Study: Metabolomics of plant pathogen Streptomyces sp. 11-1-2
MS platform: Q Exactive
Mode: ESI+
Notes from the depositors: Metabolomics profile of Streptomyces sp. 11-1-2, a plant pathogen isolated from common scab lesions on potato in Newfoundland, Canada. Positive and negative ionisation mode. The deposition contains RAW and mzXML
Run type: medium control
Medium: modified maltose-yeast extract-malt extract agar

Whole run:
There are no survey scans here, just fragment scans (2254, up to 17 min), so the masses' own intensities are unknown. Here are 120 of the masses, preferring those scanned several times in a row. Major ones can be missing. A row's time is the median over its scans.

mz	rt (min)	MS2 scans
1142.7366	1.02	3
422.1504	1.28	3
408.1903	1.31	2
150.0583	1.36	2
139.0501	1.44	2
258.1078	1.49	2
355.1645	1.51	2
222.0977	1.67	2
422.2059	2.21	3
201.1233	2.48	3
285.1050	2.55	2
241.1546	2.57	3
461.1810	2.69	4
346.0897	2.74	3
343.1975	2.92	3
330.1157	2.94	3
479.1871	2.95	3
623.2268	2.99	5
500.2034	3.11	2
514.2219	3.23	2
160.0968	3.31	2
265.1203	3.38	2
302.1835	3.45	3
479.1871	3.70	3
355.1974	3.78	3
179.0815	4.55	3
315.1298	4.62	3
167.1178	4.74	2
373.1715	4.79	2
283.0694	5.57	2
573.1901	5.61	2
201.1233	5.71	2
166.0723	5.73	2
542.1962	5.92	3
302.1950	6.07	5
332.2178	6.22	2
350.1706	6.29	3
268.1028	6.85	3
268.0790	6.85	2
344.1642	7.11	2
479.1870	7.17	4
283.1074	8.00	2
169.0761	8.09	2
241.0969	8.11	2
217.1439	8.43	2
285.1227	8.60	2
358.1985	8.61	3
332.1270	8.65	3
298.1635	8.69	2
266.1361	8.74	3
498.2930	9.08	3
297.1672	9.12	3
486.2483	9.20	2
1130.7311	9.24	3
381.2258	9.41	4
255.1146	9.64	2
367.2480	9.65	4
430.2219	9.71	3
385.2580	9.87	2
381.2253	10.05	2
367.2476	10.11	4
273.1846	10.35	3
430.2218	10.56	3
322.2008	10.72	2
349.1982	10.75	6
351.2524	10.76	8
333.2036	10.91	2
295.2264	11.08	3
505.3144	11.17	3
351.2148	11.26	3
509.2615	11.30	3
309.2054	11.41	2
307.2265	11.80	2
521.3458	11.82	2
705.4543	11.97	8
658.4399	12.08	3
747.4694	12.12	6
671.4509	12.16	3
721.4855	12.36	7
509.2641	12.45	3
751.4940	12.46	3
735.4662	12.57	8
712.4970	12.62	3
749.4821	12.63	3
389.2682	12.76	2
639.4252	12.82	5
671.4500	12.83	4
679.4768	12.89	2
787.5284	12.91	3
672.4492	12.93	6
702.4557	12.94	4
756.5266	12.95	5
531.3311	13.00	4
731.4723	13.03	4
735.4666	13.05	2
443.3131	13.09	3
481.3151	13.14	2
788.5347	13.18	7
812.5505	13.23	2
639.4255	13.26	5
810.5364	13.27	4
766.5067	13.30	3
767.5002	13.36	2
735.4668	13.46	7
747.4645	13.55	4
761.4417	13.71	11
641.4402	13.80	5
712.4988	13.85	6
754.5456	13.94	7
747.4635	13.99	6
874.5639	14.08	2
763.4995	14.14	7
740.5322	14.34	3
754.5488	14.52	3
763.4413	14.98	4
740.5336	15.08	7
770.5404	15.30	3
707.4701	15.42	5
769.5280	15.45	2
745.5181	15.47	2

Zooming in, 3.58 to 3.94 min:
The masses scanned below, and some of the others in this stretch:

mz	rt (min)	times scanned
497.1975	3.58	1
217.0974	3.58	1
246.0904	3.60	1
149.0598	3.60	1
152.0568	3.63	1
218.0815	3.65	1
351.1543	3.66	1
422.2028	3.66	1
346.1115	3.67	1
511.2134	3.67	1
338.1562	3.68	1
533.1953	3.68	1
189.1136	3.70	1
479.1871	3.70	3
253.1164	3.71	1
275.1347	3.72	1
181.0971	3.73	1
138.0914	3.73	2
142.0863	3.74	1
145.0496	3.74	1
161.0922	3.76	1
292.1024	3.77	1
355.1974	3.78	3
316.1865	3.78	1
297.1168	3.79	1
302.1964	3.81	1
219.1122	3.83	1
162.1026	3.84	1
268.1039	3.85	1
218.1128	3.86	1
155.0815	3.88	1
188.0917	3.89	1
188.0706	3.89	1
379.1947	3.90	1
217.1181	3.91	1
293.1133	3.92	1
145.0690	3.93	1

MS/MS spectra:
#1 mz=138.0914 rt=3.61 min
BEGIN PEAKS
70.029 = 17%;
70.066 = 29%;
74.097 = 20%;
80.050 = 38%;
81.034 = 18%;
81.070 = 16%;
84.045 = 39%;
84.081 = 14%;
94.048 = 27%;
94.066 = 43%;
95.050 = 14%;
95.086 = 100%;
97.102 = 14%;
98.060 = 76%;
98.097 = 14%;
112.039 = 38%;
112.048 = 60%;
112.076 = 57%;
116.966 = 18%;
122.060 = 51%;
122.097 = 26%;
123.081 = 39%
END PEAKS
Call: Peaks explained: 98.060 C5H8NO+, 95.086 C7H11+. The ion is C8H12NO+.

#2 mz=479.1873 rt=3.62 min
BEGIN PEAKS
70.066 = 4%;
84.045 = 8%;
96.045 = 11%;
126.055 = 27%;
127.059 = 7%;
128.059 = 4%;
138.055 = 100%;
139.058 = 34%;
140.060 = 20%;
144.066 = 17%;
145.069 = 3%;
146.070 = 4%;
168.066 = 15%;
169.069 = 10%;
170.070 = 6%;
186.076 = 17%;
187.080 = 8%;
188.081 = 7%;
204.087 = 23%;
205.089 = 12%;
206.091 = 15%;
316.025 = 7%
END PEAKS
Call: Assigned product ions: 204.087 C8H14NO5+, 138.055 C7H8NO2+, 126.055 C6H8NO2+. [M+H-H2O]+ of C19H32N2O13; probably (NAG)(NAM)-None, CC(=O)NC1C(OC2C(CO)OC(O)C(NC(C)=O)C2OC(C)C(=O)O)OC(CO)C(O)C1O or a near isomer. Class: Organooxygen compounds.
Chance of each structure: (NAG)(NAM)-None, CC(=O)NC1C(OC2C(CO)OC(O)C(NC(C)=O)C2OC(C)C(=O)O)OC(CO)C(O)C1O as [M+H-H2O]+ (0.10); (NAG)(anNAM)-None, CC(=O)NC1C(OC2C3COC(O3)C(NC(C)=O)C2OC(C)C(=O)O)OC(CO)C(O)C1O as [M+H]+ (0.04); other (0.86)

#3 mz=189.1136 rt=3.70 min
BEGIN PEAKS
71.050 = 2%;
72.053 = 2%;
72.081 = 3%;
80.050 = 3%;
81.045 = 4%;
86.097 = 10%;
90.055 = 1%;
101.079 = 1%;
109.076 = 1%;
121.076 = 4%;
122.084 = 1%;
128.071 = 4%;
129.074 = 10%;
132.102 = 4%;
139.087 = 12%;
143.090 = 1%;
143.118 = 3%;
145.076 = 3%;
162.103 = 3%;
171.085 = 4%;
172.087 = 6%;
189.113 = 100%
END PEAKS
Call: Neutral losses: NH3 to 172.087, HCN to 162.103. Small ions: 172.087 C10H10N3+, 121.076 C7H9N2+, 86.097 C5H12N+, 81.045 C4H5N2+, 80.050 C5H6N+.

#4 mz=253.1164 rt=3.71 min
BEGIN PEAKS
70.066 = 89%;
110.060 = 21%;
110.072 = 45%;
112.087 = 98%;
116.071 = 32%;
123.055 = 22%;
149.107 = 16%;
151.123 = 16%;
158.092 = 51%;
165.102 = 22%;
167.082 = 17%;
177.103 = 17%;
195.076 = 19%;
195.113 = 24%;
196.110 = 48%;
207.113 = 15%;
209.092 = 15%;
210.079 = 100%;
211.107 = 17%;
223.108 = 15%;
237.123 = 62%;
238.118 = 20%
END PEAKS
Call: Neutral losses: C2H2O to 211.107. Small ions: 123.055 C6H7N2O+, 116.071 C5H10NO2+, 112.087 C5H10N3+, 110.072 C5H8N3+, 110.060 C6H8NO+.

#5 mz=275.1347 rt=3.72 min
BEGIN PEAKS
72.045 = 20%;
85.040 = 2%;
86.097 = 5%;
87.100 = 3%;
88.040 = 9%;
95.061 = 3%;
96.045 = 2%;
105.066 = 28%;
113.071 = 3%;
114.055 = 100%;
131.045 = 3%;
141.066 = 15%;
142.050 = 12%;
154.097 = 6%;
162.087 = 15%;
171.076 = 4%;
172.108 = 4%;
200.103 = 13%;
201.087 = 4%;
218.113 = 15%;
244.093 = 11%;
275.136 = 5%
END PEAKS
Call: Fragments: 114.055 C5H8NO2+, 105.066 C3H9N2O2+. Likely formula C10H18N4O5 ([M+H]+, ion C10H19N4O5+).

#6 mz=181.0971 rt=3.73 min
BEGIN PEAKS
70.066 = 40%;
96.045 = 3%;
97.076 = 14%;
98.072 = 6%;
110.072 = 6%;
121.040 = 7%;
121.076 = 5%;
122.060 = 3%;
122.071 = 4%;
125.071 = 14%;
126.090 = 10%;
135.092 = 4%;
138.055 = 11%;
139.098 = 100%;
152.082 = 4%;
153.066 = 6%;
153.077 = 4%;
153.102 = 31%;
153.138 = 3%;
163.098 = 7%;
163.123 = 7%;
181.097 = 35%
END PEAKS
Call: Neutral losses: CO to 153.102. Assigned ions: 153.102 C8H13N2O+, 125.071 C6H9N2O+, 97.076 C5H9N2+, 70.066 C4H8N+. The ion is C9H13N2O2+.

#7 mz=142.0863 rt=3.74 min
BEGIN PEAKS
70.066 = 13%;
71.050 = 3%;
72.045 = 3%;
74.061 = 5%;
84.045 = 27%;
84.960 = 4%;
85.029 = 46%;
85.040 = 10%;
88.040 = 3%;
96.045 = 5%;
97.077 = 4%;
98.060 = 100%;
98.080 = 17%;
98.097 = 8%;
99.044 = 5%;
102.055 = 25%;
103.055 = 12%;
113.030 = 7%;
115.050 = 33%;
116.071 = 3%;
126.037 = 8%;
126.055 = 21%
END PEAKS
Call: Fragments: 98.060 C5H8NO+, 85.029 C4H5O2+, 84.045 C4H6NO+. The ion is C7H12NO2+.

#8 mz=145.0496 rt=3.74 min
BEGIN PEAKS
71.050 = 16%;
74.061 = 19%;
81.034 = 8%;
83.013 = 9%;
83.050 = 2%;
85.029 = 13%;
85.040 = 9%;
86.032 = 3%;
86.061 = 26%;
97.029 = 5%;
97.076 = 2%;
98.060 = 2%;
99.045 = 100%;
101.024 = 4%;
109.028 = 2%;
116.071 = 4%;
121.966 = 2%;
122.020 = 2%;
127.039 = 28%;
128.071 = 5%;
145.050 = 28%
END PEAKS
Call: Assigned product ions: 127.039 C6H7O3+, 99.045 C5H7O2+, 85.029 C4H5O2+, 71.050 C4H7O+. The ion is C6H9O4+.

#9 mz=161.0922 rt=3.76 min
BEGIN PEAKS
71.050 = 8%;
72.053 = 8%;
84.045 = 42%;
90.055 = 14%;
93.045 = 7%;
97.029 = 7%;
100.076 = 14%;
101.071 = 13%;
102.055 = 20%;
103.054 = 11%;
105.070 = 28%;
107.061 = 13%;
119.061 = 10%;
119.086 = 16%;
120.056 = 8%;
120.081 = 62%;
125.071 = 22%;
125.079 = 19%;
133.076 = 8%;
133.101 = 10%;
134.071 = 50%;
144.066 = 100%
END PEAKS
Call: Neutral losses: NH3 to 144.066, 2 H2O to 125.071, 3 H2O to 107.061, C2H4O2 to 101.071. Small ions: 144.066 C6H10NO3+, 102.055 C4H8NO2+, 100.076 C5H10NO+, 90.055 C3H8NO2+, 84.045 C4H6NO+.

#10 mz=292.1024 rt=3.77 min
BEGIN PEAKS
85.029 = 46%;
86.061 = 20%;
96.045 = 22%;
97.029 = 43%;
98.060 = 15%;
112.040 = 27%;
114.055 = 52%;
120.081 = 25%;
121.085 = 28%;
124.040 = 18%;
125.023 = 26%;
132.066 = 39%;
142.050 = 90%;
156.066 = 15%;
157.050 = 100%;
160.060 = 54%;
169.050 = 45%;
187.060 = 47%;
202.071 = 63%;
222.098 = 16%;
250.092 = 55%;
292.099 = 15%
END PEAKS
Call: Fragments: 250.092 C9H16NO7+, 202.071 C8H12NO5+, 160.060 C6H10NO4+, 157.050 C7H9O4+, 142.050 C6H8NO3+, 114.055 C5H8NO2+. The ion is C11H18NO8+.

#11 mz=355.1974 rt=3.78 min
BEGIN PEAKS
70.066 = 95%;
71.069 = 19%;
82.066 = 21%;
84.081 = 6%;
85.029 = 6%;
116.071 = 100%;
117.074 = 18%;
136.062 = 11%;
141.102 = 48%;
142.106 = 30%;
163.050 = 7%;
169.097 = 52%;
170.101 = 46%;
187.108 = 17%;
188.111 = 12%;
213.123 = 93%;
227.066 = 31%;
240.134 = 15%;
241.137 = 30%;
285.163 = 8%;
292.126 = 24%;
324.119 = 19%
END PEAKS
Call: Peaks explained: 116.071 C5H10NO2+, 70.066 C4H8N+. Tentatively Ala-Ala-Pro-Pro, CC(N)C(=O)NC(C)C(=O)N1CCCC1C(=O)N1CCCC1C(=O)O or a related isomer (C16H26N4O5, [M+H]+). Class: Polypeptides.
Chance of each structure for C16H26N4O5 [M+H]+: Ala-Ala-Pro-Pro, CC(N)C(=O)NC(C)C(=O)N1CCCC1C(=O)N1CCCC1C(=O)O (0.20); CC(N)C(=O)N1CCCC1C(=O)NC(C)C(=O)N1CCCC1C(=O)O (0.09); other (0.71)

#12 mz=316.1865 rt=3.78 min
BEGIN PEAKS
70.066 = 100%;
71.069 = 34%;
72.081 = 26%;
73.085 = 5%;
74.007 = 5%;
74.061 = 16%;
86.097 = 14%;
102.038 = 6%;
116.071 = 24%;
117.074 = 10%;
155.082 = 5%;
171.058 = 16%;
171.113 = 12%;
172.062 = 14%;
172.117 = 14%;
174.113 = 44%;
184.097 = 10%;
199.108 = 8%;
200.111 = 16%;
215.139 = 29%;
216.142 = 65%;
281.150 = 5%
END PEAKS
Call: Peaks explained: 215.139 C10H19N2O3+, 174.113 C8H16NO3+, 72.081 C4H10N+, 70.066 C4H8N+. Likely formula C14H25N3O5 ([M+H]+, ion C14H26N3O5+).
Chance of each structure for C14H25N3O5 [M+H]+: Pro-Thr-Val, CC(C)C(NC(=O)C(NC(=O)C1CCCN1)C(C)O)C(=O)O (0.19); Thr-Val-Pro, CC(C)C(NC(=O)C(N)C(C)O)C(=O)N1CCCC1C(=O)O (0.08); Pro-Ser-Ile, CCC(C)C(NC(=O)C(CO)NC(=O)C1CCCN1)C(=O)O (0.06); other (0.67)

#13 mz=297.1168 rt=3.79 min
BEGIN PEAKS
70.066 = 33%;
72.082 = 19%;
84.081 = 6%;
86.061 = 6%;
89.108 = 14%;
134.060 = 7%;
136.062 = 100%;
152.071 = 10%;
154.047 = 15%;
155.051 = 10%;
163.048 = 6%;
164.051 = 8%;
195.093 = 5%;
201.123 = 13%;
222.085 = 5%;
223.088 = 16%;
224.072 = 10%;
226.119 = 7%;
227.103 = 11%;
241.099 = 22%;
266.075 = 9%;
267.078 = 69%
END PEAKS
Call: Likely formula C10H18N4O5 ([M+Na]+, ion C10H18N4NaO5+). Another ion of the same compound would help confirm this.

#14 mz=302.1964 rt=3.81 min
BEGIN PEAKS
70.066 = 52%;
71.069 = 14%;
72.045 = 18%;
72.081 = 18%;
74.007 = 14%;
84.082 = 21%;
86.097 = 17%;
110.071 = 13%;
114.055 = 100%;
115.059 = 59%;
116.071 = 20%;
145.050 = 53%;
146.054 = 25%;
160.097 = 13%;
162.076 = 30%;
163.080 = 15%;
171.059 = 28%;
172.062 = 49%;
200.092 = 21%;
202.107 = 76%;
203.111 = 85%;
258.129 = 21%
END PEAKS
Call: Fragment formulas: 202.107 C9H16NO4+, 114.055 C5H8NO2+. Likely formula C15H27NO5 ([M+H]+, ion C15H28NO5+).

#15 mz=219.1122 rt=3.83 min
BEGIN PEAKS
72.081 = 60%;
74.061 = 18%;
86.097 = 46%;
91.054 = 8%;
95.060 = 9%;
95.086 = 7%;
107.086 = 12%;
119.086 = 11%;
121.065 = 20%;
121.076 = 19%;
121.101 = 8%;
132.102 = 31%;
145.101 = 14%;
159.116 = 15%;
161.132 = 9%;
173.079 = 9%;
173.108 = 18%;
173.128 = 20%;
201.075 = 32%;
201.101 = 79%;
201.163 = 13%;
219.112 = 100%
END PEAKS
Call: Neutral losses: H2O to 201.101, CH2O2 to 173.108. Best ion formula, uncertain: C12H15N2O2+. Another ion of the same compound would help confirm this.

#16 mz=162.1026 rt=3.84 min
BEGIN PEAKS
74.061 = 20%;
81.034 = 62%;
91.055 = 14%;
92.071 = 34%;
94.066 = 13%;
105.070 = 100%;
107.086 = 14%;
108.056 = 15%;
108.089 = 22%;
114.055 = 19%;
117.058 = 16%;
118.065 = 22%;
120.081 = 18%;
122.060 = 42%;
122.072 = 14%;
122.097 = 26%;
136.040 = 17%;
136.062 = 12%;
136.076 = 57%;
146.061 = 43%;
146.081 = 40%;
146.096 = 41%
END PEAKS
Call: Best ion formula, uncertain: C9H12N3+. The call may need more than this one scan. Much of the strong signal is not assigned to this ion.

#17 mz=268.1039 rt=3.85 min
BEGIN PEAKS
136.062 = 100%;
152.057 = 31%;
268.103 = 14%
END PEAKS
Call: Neutral losses: C5H8O4 to 136.062. Assigned ions: 152.057 C5H6N5O+, 136.062 C5H6N5+. [M+H]+ of C10H13N5O4; best candidate, uncertain: Adenosine, Nc1ncnc2c1ncn2C1OC(CO)C(O)C1O. Class: Purine nucleosides.
Chance of each structure for C10H13N5O4 [M+H]+: Adenosine, Nc1ncnc2c1ncn2C1OC(CO)C(O)C1O (0.68); other (0.32)

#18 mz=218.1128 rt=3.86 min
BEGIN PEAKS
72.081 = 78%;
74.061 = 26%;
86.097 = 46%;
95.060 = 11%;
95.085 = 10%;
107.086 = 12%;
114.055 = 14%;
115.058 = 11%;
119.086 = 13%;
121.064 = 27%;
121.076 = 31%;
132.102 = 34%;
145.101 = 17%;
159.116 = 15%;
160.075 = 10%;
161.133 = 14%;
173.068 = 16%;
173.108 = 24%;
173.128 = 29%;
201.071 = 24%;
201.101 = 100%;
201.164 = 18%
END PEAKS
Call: Small ions: 145.101 C11H13+, 132.102 C6H14NO2+, 114.055 C5H8NO2+, 95.060 C5H7N2+, 86.097 C5H12N+.

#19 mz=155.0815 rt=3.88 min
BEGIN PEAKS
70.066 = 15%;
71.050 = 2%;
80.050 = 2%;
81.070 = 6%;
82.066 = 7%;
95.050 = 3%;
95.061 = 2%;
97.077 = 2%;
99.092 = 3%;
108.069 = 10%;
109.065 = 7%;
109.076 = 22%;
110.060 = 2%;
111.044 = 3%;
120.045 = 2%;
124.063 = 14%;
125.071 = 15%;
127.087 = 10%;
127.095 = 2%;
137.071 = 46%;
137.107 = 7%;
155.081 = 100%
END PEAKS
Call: Neutral losses: H2O to 137.071, CO to 127.087, CH2O to 125.071, CH2O2 to 109.076. Likely formula C7H10N2O2 ([M+H]+, ion C7H11N2O2+). This scan alone may not settle the call.

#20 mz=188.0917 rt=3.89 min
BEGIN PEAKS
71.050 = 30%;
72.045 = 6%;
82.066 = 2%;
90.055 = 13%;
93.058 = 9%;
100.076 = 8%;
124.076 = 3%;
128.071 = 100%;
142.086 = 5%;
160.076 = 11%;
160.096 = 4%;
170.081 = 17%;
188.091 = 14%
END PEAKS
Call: Neutral losses: H2O to 170.081, C2H4O2 to 128.071. Fragment formulas: 170.081 C8H12NO3+, 128.071 C6H10NO2+, 100.076 C5H10NO+, 90.055 C3H8NO2+, 72.045 C3H6NO+, 71.050 C4H7O+. Likely formula C8H13NO4 ([M+H]+, ion C8H14NO4+).

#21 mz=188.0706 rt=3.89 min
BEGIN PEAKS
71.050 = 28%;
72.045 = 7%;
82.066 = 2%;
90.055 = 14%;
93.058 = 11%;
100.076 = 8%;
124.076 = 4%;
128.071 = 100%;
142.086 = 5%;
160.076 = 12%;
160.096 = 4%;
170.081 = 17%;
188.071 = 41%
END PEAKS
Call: Neutral losses: CO to 160.076. Assigned ions: 160.076 C10H10NO+, 72.045 C3H6NO+. The ion is C11H10NO2+.

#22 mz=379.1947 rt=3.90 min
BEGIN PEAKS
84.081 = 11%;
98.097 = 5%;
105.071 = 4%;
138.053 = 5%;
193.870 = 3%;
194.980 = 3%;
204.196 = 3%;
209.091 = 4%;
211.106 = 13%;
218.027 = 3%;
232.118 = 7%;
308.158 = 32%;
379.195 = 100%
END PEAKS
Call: Assigned ions: 308.158 C13H23N3NaO4+, 232.118 C10H18NO5+, 211.106 C8H16N2NaO3+, 84.081 C5H10N+. Best ion formula, uncertain: C16H28N4NaO5+.
Chance of each structure for C16H28N4O5 [M+Na]+: CC(C)CC(NC(=O)CNC(=O)C1CCCN1C(=O)C(C)N)C(=O)O (0.13); other (0.87)

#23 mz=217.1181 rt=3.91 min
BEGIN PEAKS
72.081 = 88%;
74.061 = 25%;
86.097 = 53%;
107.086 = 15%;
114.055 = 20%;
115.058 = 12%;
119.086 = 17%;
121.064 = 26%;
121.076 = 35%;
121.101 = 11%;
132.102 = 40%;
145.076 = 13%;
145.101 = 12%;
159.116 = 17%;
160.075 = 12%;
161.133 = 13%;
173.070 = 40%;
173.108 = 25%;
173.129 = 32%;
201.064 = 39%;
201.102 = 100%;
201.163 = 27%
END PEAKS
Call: Neutral losses: CO2 to 173.129. Assigned product ions: 86.097 C5H12N+, 72.081 C4H10N+. Best ion formula, uncertain: C9H17N2O4+.

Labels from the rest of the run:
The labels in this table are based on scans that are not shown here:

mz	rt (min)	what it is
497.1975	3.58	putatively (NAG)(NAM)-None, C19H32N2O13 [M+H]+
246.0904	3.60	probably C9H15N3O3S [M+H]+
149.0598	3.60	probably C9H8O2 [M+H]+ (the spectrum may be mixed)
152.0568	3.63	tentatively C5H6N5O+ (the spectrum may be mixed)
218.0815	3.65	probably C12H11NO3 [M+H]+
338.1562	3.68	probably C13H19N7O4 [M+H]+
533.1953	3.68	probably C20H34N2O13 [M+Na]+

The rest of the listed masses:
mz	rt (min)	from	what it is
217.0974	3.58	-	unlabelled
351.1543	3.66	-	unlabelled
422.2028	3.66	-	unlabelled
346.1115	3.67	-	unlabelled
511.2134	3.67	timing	probably [M+H]+ of the molecule that gives 533.1953 (C20H34N2O13)
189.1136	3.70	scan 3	unlabelled
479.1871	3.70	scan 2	likely (NAG)(NAM)-None or an isomer, C19H32N2O13 [M+H-H2O]+
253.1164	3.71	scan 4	unlabelled
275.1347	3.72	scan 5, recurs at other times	probably C10H18N4O5 [M+H]+ (perhaps background, or a peak's tail)
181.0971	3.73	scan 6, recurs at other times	C9H13N2O2+ (perhaps background, or a peak's tail)
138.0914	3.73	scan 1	C8H12NO+
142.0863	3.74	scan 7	C7H12NO2+
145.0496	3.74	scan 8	C6H9O4+
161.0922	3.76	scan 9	unlabelled
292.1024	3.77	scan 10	C11H18NO8+
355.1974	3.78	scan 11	tentatively Ala-Ala-Pro-Pro or an isomer, C16H26N4O5 [M+H]+
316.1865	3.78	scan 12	probably C14H25N3O5 [M+H]+
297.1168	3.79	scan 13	probably C10H18N4O5 [M+Na]+
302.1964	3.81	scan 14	probably C15H27NO5 [M+H]+
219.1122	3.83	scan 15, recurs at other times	tentatively C12H15N2O2+ (perhaps background, or a peak's tail)
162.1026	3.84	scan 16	tentatively C9H12N3+ (the spectrum may be mixed)
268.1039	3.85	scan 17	tentatively Adenosine, C10H13N5O4 [M+H]+
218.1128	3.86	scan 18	unlabelled
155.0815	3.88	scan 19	probably C7H10N2O2 [M+H]+
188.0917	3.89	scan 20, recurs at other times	probably C8H13NO4 [M+H]+ (perhaps background, or a peak's tail)
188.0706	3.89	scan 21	probably C11H10NO2+
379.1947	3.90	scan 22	tentatively C16H28N4NaO5+
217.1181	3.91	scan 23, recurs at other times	tentatively C9H17N2O4+ (perhaps background, or a peak's tail)
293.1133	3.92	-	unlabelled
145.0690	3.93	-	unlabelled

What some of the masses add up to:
- At 3.68 min, 2 masses probably come from one molecule, C20H34N2O13: 533.1953 [M+Na]+ and 511.2134 [M+H]+.